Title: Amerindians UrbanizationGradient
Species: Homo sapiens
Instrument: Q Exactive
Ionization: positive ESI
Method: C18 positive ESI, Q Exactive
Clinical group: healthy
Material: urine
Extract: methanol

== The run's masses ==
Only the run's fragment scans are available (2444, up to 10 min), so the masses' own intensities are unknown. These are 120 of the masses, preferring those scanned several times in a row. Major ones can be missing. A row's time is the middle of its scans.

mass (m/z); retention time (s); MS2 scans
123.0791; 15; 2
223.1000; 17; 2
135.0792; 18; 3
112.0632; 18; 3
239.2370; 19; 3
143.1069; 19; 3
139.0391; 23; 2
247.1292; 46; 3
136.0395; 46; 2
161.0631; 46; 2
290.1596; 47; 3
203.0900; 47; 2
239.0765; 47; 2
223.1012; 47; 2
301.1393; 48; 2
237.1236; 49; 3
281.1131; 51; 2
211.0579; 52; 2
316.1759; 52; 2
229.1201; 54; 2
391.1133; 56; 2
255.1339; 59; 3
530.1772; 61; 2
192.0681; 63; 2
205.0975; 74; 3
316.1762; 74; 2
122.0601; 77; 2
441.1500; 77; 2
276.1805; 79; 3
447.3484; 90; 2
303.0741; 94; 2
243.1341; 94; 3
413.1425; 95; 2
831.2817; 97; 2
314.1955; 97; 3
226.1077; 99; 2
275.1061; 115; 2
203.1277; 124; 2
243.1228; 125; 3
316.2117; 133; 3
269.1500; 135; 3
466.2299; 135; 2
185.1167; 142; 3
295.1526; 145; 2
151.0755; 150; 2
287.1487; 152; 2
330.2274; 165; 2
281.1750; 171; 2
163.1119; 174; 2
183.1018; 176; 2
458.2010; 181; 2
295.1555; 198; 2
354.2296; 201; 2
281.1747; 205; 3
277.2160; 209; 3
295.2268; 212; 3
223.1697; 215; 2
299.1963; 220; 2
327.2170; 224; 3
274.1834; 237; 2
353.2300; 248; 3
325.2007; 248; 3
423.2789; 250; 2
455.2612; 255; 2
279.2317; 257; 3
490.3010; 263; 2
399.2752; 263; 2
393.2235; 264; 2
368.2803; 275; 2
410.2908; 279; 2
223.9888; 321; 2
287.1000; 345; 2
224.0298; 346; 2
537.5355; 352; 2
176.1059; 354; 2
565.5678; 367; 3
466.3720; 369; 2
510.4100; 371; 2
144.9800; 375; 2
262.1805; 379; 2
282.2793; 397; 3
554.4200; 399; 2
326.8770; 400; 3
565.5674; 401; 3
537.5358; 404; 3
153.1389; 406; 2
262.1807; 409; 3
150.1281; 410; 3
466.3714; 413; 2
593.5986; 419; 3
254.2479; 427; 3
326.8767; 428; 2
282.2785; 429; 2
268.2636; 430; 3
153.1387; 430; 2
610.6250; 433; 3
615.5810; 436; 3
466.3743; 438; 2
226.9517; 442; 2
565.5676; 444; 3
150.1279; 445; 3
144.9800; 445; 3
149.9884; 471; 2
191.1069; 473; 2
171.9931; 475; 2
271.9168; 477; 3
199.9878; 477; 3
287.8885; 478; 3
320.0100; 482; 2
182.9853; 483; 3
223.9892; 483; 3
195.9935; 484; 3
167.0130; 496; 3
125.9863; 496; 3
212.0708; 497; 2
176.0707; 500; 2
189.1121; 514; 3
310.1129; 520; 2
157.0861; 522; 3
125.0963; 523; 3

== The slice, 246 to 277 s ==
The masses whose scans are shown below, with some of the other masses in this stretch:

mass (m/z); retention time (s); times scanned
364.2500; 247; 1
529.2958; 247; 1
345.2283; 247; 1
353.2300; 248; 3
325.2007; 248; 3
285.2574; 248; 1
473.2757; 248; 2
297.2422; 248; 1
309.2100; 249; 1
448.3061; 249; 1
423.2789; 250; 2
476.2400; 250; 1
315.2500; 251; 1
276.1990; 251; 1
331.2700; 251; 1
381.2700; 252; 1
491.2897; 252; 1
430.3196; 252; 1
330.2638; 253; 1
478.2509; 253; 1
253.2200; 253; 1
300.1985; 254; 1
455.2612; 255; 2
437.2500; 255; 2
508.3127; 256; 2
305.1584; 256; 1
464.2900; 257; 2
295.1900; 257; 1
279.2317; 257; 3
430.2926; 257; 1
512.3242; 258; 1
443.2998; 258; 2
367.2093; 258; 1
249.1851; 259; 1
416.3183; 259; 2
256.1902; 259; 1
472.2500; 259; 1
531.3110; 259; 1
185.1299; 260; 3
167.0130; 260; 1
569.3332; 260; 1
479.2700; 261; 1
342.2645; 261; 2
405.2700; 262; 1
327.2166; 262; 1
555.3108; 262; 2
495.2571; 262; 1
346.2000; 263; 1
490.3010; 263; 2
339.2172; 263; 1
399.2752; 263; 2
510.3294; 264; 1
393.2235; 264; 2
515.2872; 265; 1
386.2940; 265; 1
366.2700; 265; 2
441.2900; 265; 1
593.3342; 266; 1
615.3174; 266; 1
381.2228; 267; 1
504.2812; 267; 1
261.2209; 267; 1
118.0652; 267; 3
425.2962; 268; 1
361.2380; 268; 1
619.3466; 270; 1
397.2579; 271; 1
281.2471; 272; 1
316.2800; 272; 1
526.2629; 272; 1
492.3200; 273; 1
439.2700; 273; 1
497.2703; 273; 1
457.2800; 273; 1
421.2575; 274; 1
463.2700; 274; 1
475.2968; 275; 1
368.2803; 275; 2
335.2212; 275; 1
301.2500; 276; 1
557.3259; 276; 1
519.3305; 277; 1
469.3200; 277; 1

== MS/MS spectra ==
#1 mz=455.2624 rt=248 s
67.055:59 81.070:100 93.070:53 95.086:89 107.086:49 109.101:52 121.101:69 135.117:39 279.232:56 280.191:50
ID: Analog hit: FA 18:2;O3 | [M+H-2H2O]+ | delta +162.0528 | +C6H10O5. Ion formula C24H39O8+. The formula is firmer than the structure.
Assigned peaks: 67.055: C5H7+; 81.070: C6H9+; 93.070: C7H9+; 95.086: C7H11+; 107.086: C8H11+; 109.101: C8H13+; 121.101: C9H13+; 135.117: C10H15+

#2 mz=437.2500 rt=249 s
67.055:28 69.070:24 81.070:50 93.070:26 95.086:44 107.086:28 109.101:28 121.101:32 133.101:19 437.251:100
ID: Ion formula C24H37O7+; adduct and structure open. (p = 0.95).
Assigned peaks: 67.055: C5H7+; 69.070: C5H9+; 81.070: C6H9+; 93.070: C7H9+; 95.086: C7H11+; 107.086: C8H11+; 109.101: C8H13+; 121.101: C9H13+; 133.101: C10H13+; 437.251: precursor

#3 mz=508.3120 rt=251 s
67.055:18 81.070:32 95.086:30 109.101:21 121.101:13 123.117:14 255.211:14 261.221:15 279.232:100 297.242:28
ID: Likely formula C24H42O10 ([M+NH4]+, ion C24H46NO10+). (p = 0.91). Class: Fatty Acyls. A better scan would help confirm this.
Possible structures for C24H42O10 [M+NH4]+ (probability): 12-Hydroxy-13-O-glucuronoside-octadec-9Z-enoate, CCCCCC(O)C(CC=CCCCCCCCC(=O)O)OC1OC(C(=O)O)C(O)C(O)C1O (0.10); 12-O-Glucuronoside-13-hydroxyoctadec-9Z-enoate, CCCCCC(OC1OC(C(=O)O)C(O)C(O)C1O)C(O)CC=CCCCCCCCC(=O)O (0.10); 9-Hydroxy-10-O-glucuronoside-12Z-octadecenoate, CCCCCC=CCC(OC1OC(C(=O)O)C(O)C(O)C1O)C(O)CCCCCCCC(=O)O (0.05); 10-Hydroxy-octadec-12Z-enoate-9-glucuronide, CCCCCC=CCC(O)C(CCCCCCCC(=O)O)OC1OC(C(=O)O)C(O)C(O)C1O (0.04); other (0.71)
Assigned peaks: 67.055: C5H7+; 81.070: C6H9+; 95.086: C7H11+; 109.101: C8H13+; 121.101: C9H13+; 123.117: C9H15+; 255.211: C19H27+; 261.221: C18H29O+; 279.232: C18H31O2+; 297.242: C18H33O3+

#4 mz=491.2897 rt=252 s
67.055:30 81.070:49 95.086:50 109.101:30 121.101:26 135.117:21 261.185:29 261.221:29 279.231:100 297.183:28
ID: Elutes with scan 3, and together they fit one molecule, C24H42O10, as [M+NH4]+ there and [M+H]+ here. From this scan alone: By mass alone: 135.117 C10H15+, 121.101 C9H13+, 109.101 C8H13+, 95.086 C7H11+, 81.070 C6H9+, 67.055 C5H7+. Ranked ion formulas (unconfirmed): C30H39N2O4+, score 0.23.

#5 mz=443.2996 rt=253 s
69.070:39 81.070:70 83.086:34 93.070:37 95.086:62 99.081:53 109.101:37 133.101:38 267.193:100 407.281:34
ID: Best ion formula, uncertain: C24H43O7+. A better scan would help confirm this. (p = 0.68).
Assigned peaks: 69.070: C5H9+; 81.070: C6H9+; 83.086: C6H11+; 93.070: C7H9+; 95.086: C7H11+; 99.081: C6H11O+; 109.101: C8H13+; 133.101: C10H13+; 407.281: C24H39O5+ (loss of 2 H2O)

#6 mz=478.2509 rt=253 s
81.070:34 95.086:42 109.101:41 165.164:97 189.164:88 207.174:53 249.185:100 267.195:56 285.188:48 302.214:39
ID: By mass alone: 165.164 C12H21+, 109.101 C8H13+, 95.086 C7H11+, 81.070 C6H9+.

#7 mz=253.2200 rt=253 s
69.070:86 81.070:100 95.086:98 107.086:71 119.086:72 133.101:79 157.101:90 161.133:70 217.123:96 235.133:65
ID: No confident match or formula.

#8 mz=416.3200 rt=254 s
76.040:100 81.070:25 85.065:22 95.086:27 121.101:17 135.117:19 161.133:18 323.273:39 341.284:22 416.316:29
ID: By mass alone: 161.133 C12H17+, 135.117 C10H15+, 121.101 C9H13+, 95.086 C7H11+, 81.070 C6H9+, 76.040 C2H6NO2+.

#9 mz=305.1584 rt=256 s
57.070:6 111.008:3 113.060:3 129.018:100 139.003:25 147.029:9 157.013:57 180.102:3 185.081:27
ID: Tentatively 5-butoxy-3-butoxycarbonyl-3-hydroxy-5-oxopentanoic acid, CCCCOC(=O)CC(O)(CC(=O)O)C(=O)OCCCC or a related isomer (C14H24O7, [M+H]+). (p = 0.52). Class: Carboxylic acids and derivatives.
Possible structures for C14H24O7 [M+H]+ (probability): 5-butoxy-3-butoxycarbonyl-3-hydroxy-5-oxopentanoic acid, CCCCOC(=O)CC(O)(CC(=O)O)C(=O)OCCCC (0.36); 1,3-Dibutyl citrate, CCCCOC(=O)CC(O)(CC(=O)OCCCC)C(=O)O (0.22); CCCCOC(=O)CC(O)(CC(=O)OCC)C(=O)OCC (0.03); other (0.39)
Assigned peaks: 57.070: C4H9+; 129.018: C5H5O4+; 147.029: C5H7O5+; 157.013: C6H5O5+; 185.081: C9H13O4+

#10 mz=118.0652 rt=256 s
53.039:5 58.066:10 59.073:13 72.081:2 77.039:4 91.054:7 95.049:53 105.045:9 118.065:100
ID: Ion formula C8H8N+; adduct and structure open.

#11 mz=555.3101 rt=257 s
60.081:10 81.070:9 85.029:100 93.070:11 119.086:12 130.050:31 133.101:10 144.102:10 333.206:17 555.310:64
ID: By mass alone: 133.101 C10H13+, 130.050 C5H8NO3+, 119.086 C9H11+, 93.070 C7H9+, 85.029 C4H5O2+, 81.070 C6H9+, 60.081 C3H10N+. Ranked ion formulas (unconfirmed): C28H47N2O7S+, score 0.18.

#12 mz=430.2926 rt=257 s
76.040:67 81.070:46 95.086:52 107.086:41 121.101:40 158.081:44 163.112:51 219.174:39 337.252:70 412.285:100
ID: Likely glycohyocholic acid, CC(CCC(=O)NCC(=O)O)C1CCC2C3C(O)C(O)C4CC(O)CCC4(C)C3CCC12C (C26H43NO6, [M+H-2H2O]+). (p = 0.82).
Possible structures for C26H43NO6 [M+H-2H2O]+ (probability): glycohyocholic acid, CC(CCC(=O)NCC(=O)O)C1CCC2C3C(O)C(O)C4CC(O)CCC4(C)C3CCC12C (0.82); other (0.18)
Assigned peaks: 76.040: C2H6NO2+; 81.070: C6H9+; 95.086: C7H11+; 107.086: C8H11+; 121.101: C9H13+; 158.081: C7H12NO3+ (*C(C)CCC(=O)NCC(=O)O); 163.112: C11H15O+; 219.174: C15H23O+; 337.252: C24H33O+ (loss of C2H7NO3); 412.285: C26H38NO3+ (loss of H2O)

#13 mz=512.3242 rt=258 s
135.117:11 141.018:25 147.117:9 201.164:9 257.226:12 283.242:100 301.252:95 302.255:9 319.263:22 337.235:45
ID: Likely formula C27H42O8 ([M+NH4]+, ion C27H46NO8+). A better scan would help confirm this. (p = 0.75).
Possible structures for C27H42O8 [M+NH4]+ (probability): CC(=O)C1CCC2C3CCC4CC(OC5OC(C(=O)O)C(O)C(O)C5O)CCC4(C)C3CCC12C (in silico) (0.14); other (0.86)
Assigned peaks: 135.117: C10H15+; 141.018: C6H5O4+; 147.117: C11H15+; 201.164: C15H21+; 257.226: C19H29+; 283.242: C21H31+; 301.252: C21H33O+; 319.263: C21H35O2+

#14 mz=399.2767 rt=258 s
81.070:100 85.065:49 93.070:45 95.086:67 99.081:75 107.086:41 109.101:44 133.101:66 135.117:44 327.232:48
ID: Likely formula C22H38O6 ([M+H]+, ion C22H39O6+). (p = 0.85).
Assigned peaks: 81.070: C6H9+; 85.065: C5H9O+; 93.070: C7H9+; 95.086: C7H11+; 99.081: C6H11O+; 107.086: C8H11+; 109.101: C8H13+; 133.101: C10H13+; 135.117: C10H15+; 327.232: C22H31O2+

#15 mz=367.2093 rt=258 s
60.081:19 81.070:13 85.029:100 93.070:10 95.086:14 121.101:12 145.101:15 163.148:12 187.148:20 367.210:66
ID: Best ion formula, uncertain: C20H31O6+. A better scan would help confirm this. (p = 0.79).
Assigned peaks: 81.070: C6H9+; 85.029: C4H5O2+; 93.070: C7H9+; 95.086: C7H11+; 121.101: C9H13+; 145.101: C11H13+; 163.148: C12H19+; 187.148: C14H19+; 367.210: precursor

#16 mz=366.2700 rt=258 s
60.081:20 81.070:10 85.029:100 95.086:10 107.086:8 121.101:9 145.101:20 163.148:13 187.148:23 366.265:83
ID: By mass alone: 163.148 C12H19+, 145.101 C11H13+, 121.101 C9H13+, 107.086 C8H11+, 95.086 C7H11+, 85.029 C4H5O2+, 81.070 C6H9+, 60.081 C3H10N+.

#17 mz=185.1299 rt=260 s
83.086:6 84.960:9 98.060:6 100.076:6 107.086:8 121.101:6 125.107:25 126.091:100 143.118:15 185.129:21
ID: Tentatively N-[3-(2-oxopyrrolidin-1-yl)propyl]acetamide, CC(=O)NCCCN1CCCC1=O or a related isomer (C9H16N2O2, [M+H]+). (p = 0.52).
Possible structures for C9H16N2O2 [M+H]+ (probability): N-[3-(2-oxopyrrolidin-1-yl)propyl]acetamide, CC(=O)NCCCN1CCCC1=O (0.45); other (0.55)
Assigned peaks: 83.086: C6H11+; 98.060: C5H8NO+ (loss of C4H9NO); 100.076: C5H10NO+ (loss of C4H7NO); 107.086: C8H11+ (loss of CH6N2O2); 125.107: C7H13N2+ (loss of C2H4O2); 126.091: C7H12NO+ (loss of C2H5NO); 143.118: C7H15N2O+ (loss of C2H2O); 185.129: precursor

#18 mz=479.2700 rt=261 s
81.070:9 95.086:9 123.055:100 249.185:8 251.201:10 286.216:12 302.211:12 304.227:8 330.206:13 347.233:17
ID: By mass alone: 95.086 C7H11+, 81.070 C6H9+.

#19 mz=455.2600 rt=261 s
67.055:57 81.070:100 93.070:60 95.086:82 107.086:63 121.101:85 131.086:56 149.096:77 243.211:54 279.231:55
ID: By mass alone: 149.096 C10H13O+, 131.086 C10H11+, 121.101 C9H13+, 107.086 C8H11+, 95.086 C7H11+, 93.070 C7H9+, 81.070 C6H9+, 67.055 C5H7+. Ranked ion formulas (unconfirmed): C31H35O3+, score 0.22.

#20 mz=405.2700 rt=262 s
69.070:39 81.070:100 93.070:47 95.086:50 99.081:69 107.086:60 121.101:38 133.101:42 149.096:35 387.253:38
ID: By mass alone: 133.101 C10H13+, 121.101 C9H13+, 107.086 C8H11+, 95.086 C7H11+, 93.070 C7H9+, 81.070 C6H9+, 69.070 C5H9+. Ranked ion formulas (unconfirmed): C18H37N4O6+, score 0.08.

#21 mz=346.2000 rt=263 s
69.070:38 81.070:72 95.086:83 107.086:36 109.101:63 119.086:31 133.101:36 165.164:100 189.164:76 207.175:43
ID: Ranked ion formulas (unconfirmed): C20H28NO4+, score 0.63. Assuming C20H28NO4+: assigned ions: 207.175 C14H23O+, 189.164 C14H21+, 165.164 C12H21+, 133.101 C10H13+, 119.086 C9H11+, 109.101 C8H13+, 107.086 C8H11+, 95.086 C7H11+, 81.070 C6H9+, 69.070 C5H9+.

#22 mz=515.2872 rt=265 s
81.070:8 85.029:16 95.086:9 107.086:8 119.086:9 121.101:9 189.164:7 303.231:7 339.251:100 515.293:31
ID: By mass alone: 121.101 C9H13+, 119.086 C9H11+, 107.086 C8H11+, 95.086 C7H11+, 85.029 C4H5O2+, 81.070 C6H9+.

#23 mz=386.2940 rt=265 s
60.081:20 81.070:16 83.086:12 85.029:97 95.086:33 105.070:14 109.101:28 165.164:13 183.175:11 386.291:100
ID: By mass alone: 165.164 C12H21+, 109.101 C8H13+, 105.070 C8H9+, 95.086 C7H11+, 85.029 C4H5O2+, 83.086 C6H11+, 81.070 C6H9+, 60.081 C3H10N+.

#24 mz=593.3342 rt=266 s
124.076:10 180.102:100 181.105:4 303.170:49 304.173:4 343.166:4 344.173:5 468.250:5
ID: Likely Urobilinogen, CCC1=C(C)C(Cc2[nH]c(Cc3[nH]c(CC4NC(=O)C(C)=C4CC)c(C)c3CCC(=O)O)c(CCC(=O)O)c2C)NC1=O (C33H44N4O6, [M+H]+). (p = 0.70). Class: Tetrapyrroles and derivatives.
Possible structures for C33H44N4O6 [M+H]+ (probability): Urobilinogen, CCC1=C(C)C(Cc2[nH]c(Cc3[nH]c(CC4NC(=O)C(C)=C4CC)c(C)c3CCC(=O)O)c(CCC(=O)O)c2C)NC1=O (0.70); CCC1=C(C)C(Cc2[nH]c(Cc3[nH]c(CC4NC(=O)C(CC)=C4C)c(C)c3CCC(=O)O)c(CCC(=O)O)c2C)NC1=O (0.06); other (0.24)
Assigned peaks: 124.076: C7H10NO+; 180.102: C10H14NO2+; 303.170: C17H23N2O3+; 343.166: C19H23N2O4+; 468.250: C26H34N3O5+

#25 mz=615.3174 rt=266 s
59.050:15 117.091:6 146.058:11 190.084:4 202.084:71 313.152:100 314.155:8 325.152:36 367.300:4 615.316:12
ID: Elutes with scan 24, and the two masses fit one molecule, C33H44N4O6, as [M+H]+ there and [M+Na]+ here. Likely Urobilinogen, CCC1=C(C)C(Cc2[nH]c(Cc3[nH]c(CC4NC(=O)C(C)=C4CC)c(C)c3CCC(=O)O)c(CCC(=O)O)c2C)NC1=O (C33H44N4O6, [M+Na]+). (p = 0.73). Class: Tetrapyrroles and derivatives.
Possible structures for C33H44N4O6 [M+Na]+ (probability): Urobilinogen, CCC1=C(C)C(Cc2[nH]c(Cc3[nH]c(CC4NC(=O)C(C)=C4CC)c(C)c3CCC(=O)O)c(CCC(=O)O)c2C)NC1=O (0.73); CCC1=C(C)C(Cc2[nH]c(Cc3[nH]c(CC4NC(=O)C(CC)=C4C)c(C)c3CCC(=O)O)c(CCC(=O)O)c2C)NC1=O (0.08); other (0.19)
Assigned peaks: 59.050: C3H7O+; 117.091: C6H13O2+; 146.058: C7H9NNaO+; 190.084: C9H13NNaO2+; 202.084: C10H13NNaO2+; 367.300: C26H39O+; 615.316: precursor

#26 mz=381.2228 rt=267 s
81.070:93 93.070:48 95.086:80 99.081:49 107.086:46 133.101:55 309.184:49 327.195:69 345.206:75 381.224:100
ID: Best ion formula, uncertain: C19H34NaO6+. Another ion of the same compound would help confirm this. (p = 0.67).
Assigned peaks: 81.070: C6H9+; 93.070: C7H9+; 95.086: C7H11+; 99.081: C6H11O+; 107.086: C8H11+; 133.101: C10H13+; 381.224: precursor

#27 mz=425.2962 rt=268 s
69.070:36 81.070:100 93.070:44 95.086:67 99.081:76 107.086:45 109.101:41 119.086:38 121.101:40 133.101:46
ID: By mass alone: 133.101 C10H13+, 121.101 C9H13+, 119.086 C9H11+, 109.101 C8H13+, 107.086 C8H11+, 95.086 C7H11+, 93.070 C7H9+, 81.070 C6H9+, 69.070 C5H9+.

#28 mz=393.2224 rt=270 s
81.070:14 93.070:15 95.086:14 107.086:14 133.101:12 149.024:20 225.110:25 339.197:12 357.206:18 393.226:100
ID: Best ion formula, uncertain: C20H34NaO6+. (p = 0.72).
Assigned peaks: 81.070: C6H9+; 93.070: C7H9+; 95.086: C7H11+; 107.086: C8H11+; 133.101: C10H13+; 149.024: C8H5O3+; 225.110: C10H18NaO4+; 393.226: precursor

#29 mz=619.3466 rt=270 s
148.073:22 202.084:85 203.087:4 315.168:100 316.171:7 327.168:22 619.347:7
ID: Likely Stercobilinogen, CCC1C(=O)NC(Cc2[nH]c(Cc3[nH]c(CC4NC(=O)C(C)C4CC)c(C)c3CCC(=O)O)c(CCC(=O)O)c2C)C1C (C33H48N4O6, [M+Na]+). (p = 0.77).
Possible structures for C33H48N4O6 [M+Na]+ (probability): Stercobilinogen, CCC1C(=O)NC(Cc2[nH]c(Cc3[nH]c(CC4NC(=O)C(C)C4CC)c(C)c3CCC(=O)O)c(CCC(=O)O)c2C)C1C (0.77); other (0.23)
Assigned peaks: 148.073: C7H11NNaO+; 202.084: C10H13NNaO2+; 619.347: precursor

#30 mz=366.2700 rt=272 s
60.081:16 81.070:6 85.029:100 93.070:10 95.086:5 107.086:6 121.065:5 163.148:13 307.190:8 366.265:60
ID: By mass alone: 163.148 C12H19+, 107.086 C8H11+, 95.086 C7H11+, 93.070 C7H9+, 85.029 C4H5O2+, 81.070 C6H9+, 60.081 C3H10N+.

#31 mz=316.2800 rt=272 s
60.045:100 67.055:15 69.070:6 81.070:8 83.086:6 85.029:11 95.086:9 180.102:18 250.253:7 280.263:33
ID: By mass alone: 95.086 C7H11+, 85.029 C4H5O2+, 83.086 C6H11+, 81.070 C6H9+, 69.070 C5H9+, 67.055 C5H7+, 60.045 C2H6NO+.

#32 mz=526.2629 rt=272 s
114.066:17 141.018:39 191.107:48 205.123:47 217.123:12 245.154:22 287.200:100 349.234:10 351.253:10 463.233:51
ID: Likely formula C26H36O10 ([M+NH4]+, ion C26H40NO10+). (p = 0.86). Class: Prenol lipids.
Assigned peaks: 141.018: C6H5O4+; 191.107: C12H15O2+; 205.123: C13H17O2+; 217.123: C14H17O2+; 245.154: C16H21O2+; 287.200: C19H27O2+; 351.253: C21H35O4+; 463.233: C25H35O8+ (loss of CH5NO2)

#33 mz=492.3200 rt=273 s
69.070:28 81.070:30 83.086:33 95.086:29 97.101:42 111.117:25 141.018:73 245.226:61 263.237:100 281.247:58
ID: Likely formula C24H42O9 ([M+NH4]+, ion C24H46NO9+). A better scan would help confirm this. (p = 0.82).
Possible structures for C24H42O9 [M+NH4]+ (probability): CCCCCCC(CC=CCCCCCCCC(=O)O)OC1OC(C(=O)O)C(O)C(O)C1O (in silico) (0.07); CCCCCCCCC=CC(CCCCCCC(=O)O)OC1OC(C(=O)O)C(O)C(O)C1O (in silico) (0.03); other (0.90)
Assigned peaks: 69.070: C5H9+; 81.070: C6H9+; 83.086: C6H11+; 95.086: C7H11+; 97.101: C7H13+; 111.117: C8H15+; 141.018: C6H5O4+; 245.226: C18H29+; 263.237: C18H31O+; 281.247: C18H33O2+

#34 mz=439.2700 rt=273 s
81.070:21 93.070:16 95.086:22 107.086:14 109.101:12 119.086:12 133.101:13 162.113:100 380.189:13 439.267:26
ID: Best ion formula, uncertain: C24H39O7+. Another ion of the same compound would help confirm this. (p = 0.71).
Assigned peaks: 81.070: C6H9+; 93.070: C7H9+; 95.086: C7H11+; 107.086: C8H11+; 109.101: C8H13+; 119.086: C9H11+; 133.101: C10H13+; 439.267: precursor

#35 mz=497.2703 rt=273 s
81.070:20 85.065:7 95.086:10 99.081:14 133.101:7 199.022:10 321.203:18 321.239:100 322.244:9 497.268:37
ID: Best ion formula, uncertain: C24H42NaO9+. Another ion of the same compound would help confirm this. (p = 0.67).
Assigned peaks: 81.070: C6H9+; 85.065: C5H9O+; 95.086: C7H11+; 99.081: C6H11O+; 133.101: C10H13+; 199.022: C6H8NaO6+; 321.203: C17H30NaO4+; 321.239: C18H34NaO3+; 497.268: precursor

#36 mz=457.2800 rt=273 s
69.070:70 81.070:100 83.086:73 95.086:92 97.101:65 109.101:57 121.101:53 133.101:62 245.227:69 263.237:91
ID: Ion formula C24H41O8+; adduct and structure open. (p = 0.98).
Assigned peaks: 69.070: C5H9+; 81.070: C6H9+; 83.086: C6H11+; 95.086: C7H11+; 97.101: C7H13+; 109.101: C8H13+; 121.101: C9H13+; 133.101: C10H13+; 245.227: C18H29+; 263.237: C18H31O+

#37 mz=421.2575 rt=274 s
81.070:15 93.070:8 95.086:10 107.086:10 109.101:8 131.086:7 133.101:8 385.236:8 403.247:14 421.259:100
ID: Level 3: related to the [M+H]+ ion of Bufalin, CC12CCC(O)CC1CCC1C2CCC2(C)C(c3ccc(=O)oc3)CCC12O, with +H2O2 (+34.0055 Da). Likely C24H36O6, observed as [M+H]+. The link is tentative.
Assigned peaks: 81.070: C6H9+; 93.070: C7H9+; 95.086: C7H11+; 107.086: C8H11+; 109.101: C8H13+; 131.086: C10H11+; 133.101: C10H13+; 385.236: C24H33O4+ (loss of 2 H2O); 403.247: C24H35O5+ (loss of H2O); 421.259: precursor

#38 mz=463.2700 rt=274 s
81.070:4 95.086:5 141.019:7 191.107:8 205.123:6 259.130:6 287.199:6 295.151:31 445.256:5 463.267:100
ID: By mass alone: 95.086 C7H11+, 81.070 C6H9+.

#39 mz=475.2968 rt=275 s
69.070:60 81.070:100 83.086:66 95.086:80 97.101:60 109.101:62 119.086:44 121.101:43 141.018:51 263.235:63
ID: Elutes with scan 33, and together they fit one molecule, C24H42O9, as [M+NH4]+ there and [M+H]+ here. From this scan alone: By mass alone: 121.101 C9H13+, 119.086 C9H11+, 109.101 C8H13+, 97.101 C7H13+, 95.086 C7H11+, 83.086 C6H11+, 81.070 C6H9+, 69.070 C5H9+.

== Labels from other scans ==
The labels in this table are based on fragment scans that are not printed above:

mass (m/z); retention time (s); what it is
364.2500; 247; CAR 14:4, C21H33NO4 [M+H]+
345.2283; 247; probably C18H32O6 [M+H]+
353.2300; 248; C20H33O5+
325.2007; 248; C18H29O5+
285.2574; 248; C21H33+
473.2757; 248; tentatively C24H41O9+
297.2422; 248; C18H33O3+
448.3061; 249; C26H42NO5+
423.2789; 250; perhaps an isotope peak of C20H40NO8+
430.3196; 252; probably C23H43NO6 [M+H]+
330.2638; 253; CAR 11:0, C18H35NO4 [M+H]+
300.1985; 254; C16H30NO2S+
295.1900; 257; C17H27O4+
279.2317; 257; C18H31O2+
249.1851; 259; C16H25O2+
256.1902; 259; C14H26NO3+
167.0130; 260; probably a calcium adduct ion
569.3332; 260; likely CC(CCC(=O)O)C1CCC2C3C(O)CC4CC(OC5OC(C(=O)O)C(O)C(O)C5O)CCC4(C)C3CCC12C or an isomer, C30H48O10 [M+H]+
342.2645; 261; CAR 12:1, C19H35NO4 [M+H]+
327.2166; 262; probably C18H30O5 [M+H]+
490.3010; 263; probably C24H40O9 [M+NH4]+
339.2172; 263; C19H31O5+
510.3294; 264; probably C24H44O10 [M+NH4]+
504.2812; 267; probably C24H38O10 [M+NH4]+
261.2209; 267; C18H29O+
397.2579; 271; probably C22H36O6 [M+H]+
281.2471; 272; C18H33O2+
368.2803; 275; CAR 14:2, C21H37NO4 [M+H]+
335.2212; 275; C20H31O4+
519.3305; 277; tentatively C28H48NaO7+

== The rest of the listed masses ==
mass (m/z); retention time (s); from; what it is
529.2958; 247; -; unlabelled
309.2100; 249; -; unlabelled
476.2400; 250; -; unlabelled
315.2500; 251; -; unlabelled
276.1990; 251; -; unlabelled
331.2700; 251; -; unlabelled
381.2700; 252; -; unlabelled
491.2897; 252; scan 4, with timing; probably [M+H]+ of the molecule that gives 508.3127 (C24H42O10)
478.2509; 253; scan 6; unlabelled
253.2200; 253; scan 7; unlabelled
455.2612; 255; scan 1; C24H39O8+
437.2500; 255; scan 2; C24H37O7+
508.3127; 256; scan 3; probably C24H42O10 [M+NH4]+
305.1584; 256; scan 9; tentatively 5-butoxy-3-butoxycarbonyl-3-hydroxy-5-oxopentanoic acid or an isomer, C14H24O7 [M+H]+
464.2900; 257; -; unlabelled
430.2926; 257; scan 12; likely glycohyocholic acid, C26H43NO6 [M+H-2H2O]+
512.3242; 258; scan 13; probably C27H42O8 [M+NH4]+
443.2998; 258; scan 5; tentatively C24H43O7+
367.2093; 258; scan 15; tentatively C20H31O6+
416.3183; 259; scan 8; unlabelled
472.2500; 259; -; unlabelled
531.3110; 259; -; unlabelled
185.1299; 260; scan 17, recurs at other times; tentatively N-[3-(2-oxopyrrolidin-1-yl)propyl]acetamide or an isomer, C9H16N2O2 [M+H]+ (perhaps background, or a peak's tail)
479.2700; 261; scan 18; unlabelled
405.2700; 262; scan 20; unlabelled
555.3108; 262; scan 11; unlabelled
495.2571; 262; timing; probably [M+Na]+ of the molecule that gives 490.3010 (C24H40O9)
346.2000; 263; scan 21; unlabelled
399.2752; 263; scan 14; probably C22H38O6 [M+H]+
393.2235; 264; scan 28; tentatively C20H34NaO6+
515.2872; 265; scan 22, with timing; probably [M+Na]+ of the molecule that gives 510.3294 (C24H44O10)
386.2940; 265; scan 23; unlabelled
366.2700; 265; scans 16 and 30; unlabelled
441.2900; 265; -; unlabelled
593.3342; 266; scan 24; likely Urobilinogen, C33H44N4O6 [M+H]+
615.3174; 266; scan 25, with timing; probably [M+Na]+ of the molecule that gives 593.3342 (likely Urobilinogen)
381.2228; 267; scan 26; tentatively C19H34NaO6+
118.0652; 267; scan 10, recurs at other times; probably C8H8N+ (perhaps background, or a peak's tail)
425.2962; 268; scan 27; unlabelled
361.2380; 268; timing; probably [M+H-2H2O]+ of the molecule that gives 397.2579 (C22H36O6)
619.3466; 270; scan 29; likely Stercobilinogen, C33H48N4O6 [M+Na]+
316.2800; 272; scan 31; unlabelled
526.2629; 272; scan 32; probably C26H36O10 [M+NH4]+
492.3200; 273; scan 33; probably C24H42O9 [M+NH4]+
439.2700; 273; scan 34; tentatively C24H39O7+
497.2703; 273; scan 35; tentatively C24H42NaO9+
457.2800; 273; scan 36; C24H41O8+
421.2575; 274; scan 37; probably C24H36O6 [M+H]+
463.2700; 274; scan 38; unlabelled
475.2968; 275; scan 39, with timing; probably [M+H]+ of the molecule that gives 492.3200 (C24H42O9)
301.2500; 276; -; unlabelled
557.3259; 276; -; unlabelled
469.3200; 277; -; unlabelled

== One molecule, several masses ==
- At 256 s, 2 masses probably come from one molecule, C24H42O10: 508.3127 [M+NH4]+ and 491.2897 [M+H]+.
- At 263 s, 2 masses probably come from one molecule, C24H40O9: 490.3010 [M+NH4]+ and 495.2571 [M+Na]+.
- At 264 s, 2 masses probably come from one molecule, C24H44O10: 510.3294 [M+NH4]+ and 515.2872 [M+Na]+.
- At 266 s, 2 masses probably come from one molecule, likely Urobilinogen (C33H44N4O6): 593.3342 [M+H]+ and 615.3174 [M+Na]+.
- At 271 s, 2 masses probably come from one molecule, C22H36O6: 397.2579 [M+H]+ and 361.2380 [M+H-2H2O]+.
- At 273 s, 2 masses probably come from one molecule, C24H42O9: 492.3200 [M+NH4]+ and 475.2968 [M+H]+.